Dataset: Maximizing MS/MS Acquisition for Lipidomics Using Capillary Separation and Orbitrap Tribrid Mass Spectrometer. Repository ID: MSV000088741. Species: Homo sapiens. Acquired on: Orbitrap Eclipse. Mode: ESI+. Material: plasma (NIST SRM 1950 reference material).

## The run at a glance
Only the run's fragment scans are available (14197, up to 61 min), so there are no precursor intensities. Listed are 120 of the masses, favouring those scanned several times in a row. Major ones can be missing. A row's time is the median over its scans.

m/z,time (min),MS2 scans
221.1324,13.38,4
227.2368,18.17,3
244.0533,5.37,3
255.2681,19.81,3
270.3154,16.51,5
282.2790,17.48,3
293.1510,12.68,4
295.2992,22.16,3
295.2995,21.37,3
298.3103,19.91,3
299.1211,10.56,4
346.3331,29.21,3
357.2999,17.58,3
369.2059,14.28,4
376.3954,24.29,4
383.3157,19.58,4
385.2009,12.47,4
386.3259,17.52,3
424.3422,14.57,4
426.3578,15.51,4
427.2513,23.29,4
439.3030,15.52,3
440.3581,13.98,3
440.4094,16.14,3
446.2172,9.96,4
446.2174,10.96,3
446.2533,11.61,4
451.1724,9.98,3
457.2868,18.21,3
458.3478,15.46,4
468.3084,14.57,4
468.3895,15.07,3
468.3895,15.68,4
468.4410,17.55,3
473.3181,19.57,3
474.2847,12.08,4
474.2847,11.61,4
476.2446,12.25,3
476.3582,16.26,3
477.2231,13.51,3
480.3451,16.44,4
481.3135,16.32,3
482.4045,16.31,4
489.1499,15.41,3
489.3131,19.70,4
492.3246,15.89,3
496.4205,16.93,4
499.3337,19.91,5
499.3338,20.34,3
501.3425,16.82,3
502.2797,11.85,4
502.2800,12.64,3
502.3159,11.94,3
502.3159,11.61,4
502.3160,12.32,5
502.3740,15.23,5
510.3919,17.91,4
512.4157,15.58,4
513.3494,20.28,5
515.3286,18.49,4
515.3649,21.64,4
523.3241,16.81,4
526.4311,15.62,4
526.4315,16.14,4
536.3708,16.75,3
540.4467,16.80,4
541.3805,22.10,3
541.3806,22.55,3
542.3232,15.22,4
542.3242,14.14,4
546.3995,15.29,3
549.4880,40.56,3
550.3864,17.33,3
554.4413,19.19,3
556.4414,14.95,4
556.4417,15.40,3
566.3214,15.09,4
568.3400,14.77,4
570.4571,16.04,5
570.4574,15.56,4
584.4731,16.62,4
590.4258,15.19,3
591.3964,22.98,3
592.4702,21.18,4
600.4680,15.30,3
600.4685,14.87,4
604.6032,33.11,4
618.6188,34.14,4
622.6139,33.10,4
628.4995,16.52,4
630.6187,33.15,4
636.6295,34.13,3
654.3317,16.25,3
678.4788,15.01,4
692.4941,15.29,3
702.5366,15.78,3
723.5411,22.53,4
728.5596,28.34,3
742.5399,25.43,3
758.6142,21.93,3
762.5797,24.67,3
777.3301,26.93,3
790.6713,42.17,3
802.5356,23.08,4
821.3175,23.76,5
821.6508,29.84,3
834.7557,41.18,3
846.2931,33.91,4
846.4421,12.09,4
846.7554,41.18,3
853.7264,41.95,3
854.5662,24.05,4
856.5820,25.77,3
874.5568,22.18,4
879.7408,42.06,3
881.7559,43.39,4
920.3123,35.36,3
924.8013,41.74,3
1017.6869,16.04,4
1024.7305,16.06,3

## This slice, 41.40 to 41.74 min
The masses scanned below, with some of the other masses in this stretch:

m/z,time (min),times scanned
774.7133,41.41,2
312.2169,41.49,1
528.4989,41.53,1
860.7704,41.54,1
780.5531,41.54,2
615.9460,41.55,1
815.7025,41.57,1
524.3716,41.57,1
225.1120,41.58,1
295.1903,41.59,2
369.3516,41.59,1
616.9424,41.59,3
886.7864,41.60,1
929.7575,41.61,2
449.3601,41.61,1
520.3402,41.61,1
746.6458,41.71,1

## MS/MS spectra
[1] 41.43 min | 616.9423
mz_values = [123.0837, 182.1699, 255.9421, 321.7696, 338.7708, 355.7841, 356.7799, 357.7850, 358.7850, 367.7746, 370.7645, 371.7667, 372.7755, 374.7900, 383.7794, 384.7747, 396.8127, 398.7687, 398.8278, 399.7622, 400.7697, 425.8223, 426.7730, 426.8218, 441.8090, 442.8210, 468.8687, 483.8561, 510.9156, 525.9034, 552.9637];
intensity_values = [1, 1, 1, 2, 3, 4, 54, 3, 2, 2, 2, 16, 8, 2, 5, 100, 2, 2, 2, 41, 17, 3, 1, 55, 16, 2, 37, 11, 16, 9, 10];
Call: Reads as inorganic or metal-containing ion. (p = 0.80)

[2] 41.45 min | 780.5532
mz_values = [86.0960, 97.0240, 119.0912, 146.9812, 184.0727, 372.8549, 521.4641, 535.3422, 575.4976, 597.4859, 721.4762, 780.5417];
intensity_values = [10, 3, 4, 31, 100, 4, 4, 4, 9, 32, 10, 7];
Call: Ion formula C42H80NNaO8P+; adduct and structure open. (p = 0.99).
Annotated peaks:
- 780.5417 precursor
- 721.4762 C39H71NaO8P+
- 575.4976 C35H68NaO4+
- 146.9812 C2H5NaO4P+
- 86.0960 C5H12N+

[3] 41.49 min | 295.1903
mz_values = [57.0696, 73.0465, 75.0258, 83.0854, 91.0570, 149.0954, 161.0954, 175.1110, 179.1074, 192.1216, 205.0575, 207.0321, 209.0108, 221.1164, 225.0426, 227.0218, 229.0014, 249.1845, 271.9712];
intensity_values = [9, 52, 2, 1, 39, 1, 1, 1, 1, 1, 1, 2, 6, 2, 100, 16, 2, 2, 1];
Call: Reads as siloxane background ion. (p = 0.95)

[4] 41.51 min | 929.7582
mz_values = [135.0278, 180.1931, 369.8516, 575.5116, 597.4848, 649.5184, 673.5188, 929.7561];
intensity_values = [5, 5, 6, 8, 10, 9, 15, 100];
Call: C61H101O6+; most likely C61H100O6 as [M+H]+. No structure assigned. (p = 0.78). Class: Glycerolipids.
Annotated peaks:
- 929.7561 precursor
- 673.5188 C45H69O4+
- 649.5184 C43H69O4+
- 597.4848 C39H65O4+
- 135.0278 C4H7O5+

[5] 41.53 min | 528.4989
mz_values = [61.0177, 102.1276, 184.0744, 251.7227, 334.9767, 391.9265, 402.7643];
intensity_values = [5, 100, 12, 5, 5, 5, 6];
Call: Tentative composition C32H66NO4+. (p = 0.83).
Annotated peaks:
- 102.1276 C6H16N+

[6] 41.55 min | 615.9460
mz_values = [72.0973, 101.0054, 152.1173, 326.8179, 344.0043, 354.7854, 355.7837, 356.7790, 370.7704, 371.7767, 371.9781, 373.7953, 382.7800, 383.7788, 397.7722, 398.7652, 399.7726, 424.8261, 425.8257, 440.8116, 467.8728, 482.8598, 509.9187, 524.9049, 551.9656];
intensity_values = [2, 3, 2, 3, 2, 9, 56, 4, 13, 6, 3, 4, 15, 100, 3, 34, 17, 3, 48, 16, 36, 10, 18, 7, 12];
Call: Reads as inorganic or metal-containing ion. (p = 0.80)

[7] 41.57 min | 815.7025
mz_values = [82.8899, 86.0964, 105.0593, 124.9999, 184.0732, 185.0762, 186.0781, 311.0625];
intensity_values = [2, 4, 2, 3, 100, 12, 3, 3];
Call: Level 3: SM 42:1;O2 | C47H95N2O6P | [M+H]+.
Annotated peaks:
- 184.0732 C5H15NO4P+
- 86.0964 C5H12N+

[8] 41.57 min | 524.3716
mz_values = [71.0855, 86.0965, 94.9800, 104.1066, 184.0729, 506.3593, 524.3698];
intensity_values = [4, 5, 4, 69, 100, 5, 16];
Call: LPC 18:0, C26H54NO7P, [M+H]+; lysophosphatidylcholine by its class-specific fragments.
Annotated peaks:
- 524.3698 precursor
- 506.3593 C26H53NO6P+
- 184.0729 C5H15NO4P+
- 104.1066 C5H14NO+
- 86.0965 C5H12N+
- 71.0855 C5H11+

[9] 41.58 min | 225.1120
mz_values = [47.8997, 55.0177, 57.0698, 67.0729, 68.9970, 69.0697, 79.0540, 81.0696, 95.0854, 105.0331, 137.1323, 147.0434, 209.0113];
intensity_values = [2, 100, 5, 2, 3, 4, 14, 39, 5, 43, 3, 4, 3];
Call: Ion formula C12H17O4+; adduct and structure open. (p = 0.99).
Annotated peaks:
- 147.0434 C9H7O2+
- 105.0331 C7H5O+
- 95.0854 C7H11+
- 81.0696 C6H9+
- 79.0540 C6H7+
- 57.0698 C4H9+
- 55.0177 C3H3O+

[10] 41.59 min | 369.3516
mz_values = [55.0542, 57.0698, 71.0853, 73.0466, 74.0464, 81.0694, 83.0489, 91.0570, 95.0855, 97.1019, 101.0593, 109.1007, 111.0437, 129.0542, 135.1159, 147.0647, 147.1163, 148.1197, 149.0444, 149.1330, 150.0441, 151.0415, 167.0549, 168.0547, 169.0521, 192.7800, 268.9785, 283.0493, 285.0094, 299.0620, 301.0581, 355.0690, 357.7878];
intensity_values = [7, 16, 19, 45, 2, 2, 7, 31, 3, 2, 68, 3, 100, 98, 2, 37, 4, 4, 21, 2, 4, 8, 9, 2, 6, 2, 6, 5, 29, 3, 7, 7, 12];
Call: Fragments with one fitting formula: 147.0647 C6H11O4+, 129.0542 C6H9O3+, 111.0437 C6H7O2+, 101.0593 C5H9O2+, 83.0489 C5H7O+, 71.0853 C5H11+, 57.0698 C4H9+, 55.0542 C4H7+.

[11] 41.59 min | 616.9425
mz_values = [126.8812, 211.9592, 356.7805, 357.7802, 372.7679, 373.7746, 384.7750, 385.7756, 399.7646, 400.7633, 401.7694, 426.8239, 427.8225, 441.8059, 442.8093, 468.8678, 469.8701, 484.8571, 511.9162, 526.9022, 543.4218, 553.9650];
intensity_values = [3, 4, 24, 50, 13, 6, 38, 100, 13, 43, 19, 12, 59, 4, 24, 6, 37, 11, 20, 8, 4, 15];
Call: Reads as inorganic or metal-containing ion. (p = 0.80)

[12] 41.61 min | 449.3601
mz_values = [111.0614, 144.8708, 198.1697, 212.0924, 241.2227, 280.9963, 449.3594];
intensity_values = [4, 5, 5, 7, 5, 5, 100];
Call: Ion formula C26H50NaO4+; adduct and structure open. Another ion of the same compound would help confirm this.

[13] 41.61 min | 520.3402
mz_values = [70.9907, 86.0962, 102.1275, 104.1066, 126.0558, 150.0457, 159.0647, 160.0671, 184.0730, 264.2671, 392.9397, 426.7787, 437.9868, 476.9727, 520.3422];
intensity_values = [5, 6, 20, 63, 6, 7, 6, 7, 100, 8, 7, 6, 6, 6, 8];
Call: Lipid: LPC 18:2 (C26H50NO7P, [M+H]+).
Annotated peaks:
- 520.3422 precursor
- 264.2671 C18H34N+
- 184.0730 C5H15NO4P+
- 159.0647 C7H11O4+
- 104.1066 C5H14NO+
- 102.1275 C6H16N+
- 86.0962 C5H12N+

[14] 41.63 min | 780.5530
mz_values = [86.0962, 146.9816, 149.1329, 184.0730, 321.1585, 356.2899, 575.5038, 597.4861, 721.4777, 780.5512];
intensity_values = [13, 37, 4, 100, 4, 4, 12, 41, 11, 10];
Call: Ion formula C42H80NNaO8P+; adduct and structure open. (p = 0.99).
Annotated peaks:
- 780.5512 precursor
- 721.4777 C39H71NaO8P+
- 597.4861 C39H65O4+
- 146.9816 C2H5NaO4P+
- 86.0962 C5H12N+

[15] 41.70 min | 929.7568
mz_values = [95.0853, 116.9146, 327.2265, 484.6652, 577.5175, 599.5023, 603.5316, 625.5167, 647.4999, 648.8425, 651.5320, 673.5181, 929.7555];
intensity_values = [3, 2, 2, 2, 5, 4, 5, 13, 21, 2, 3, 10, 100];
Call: Tentative composition C59H102NaO6+.
Annotated peaks:
- 929.7555 precursor
- 599.5023 C39H67O4+
- 577.5175 C37H69O4+
- 95.0853 C7H11+

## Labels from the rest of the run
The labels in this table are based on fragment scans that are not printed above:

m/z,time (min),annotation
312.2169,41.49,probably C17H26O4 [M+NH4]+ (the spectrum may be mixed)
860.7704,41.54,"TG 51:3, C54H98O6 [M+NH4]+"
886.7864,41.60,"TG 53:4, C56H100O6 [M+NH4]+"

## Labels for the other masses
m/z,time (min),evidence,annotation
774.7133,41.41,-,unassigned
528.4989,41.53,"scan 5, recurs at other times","tentatively C32H66NO4+ (perhaps background, or a peak's tail)"
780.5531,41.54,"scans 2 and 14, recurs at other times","C42H80NNaO8P+ (perhaps background, or a peak's tail)"
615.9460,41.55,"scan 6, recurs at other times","probably an inorganic or metal-containing ion (perhaps background, or a peak's tail)"
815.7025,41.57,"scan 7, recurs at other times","SM 42:1;O2, C47H95N2O6P [M+H]+ (perhaps background, or a peak's tail)"
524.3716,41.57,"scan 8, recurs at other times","LPC 18:0, C26H54NO7P [M+H]+ (perhaps background, or a peak's tail)"
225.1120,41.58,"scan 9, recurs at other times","C12H17O4+ (perhaps background, or a peak's tail)"
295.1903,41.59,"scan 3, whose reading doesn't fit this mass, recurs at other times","unassigned (perhaps background, or a peak's tail)"
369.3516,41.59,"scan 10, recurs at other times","unassigned (perhaps background, or a peak's tail)"
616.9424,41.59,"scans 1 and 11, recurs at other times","probably an inorganic or metal-containing ion (perhaps background, or a peak's tail)"
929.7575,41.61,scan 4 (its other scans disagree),probably C61H100O6 [M+H]+
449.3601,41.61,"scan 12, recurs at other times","probably C26H50NaO4+ (perhaps background, or a peak's tail)"
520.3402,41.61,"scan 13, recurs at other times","LPC 18:2, C26H50NO7P [M+H]+ (perhaps background, or a peak's tail)"
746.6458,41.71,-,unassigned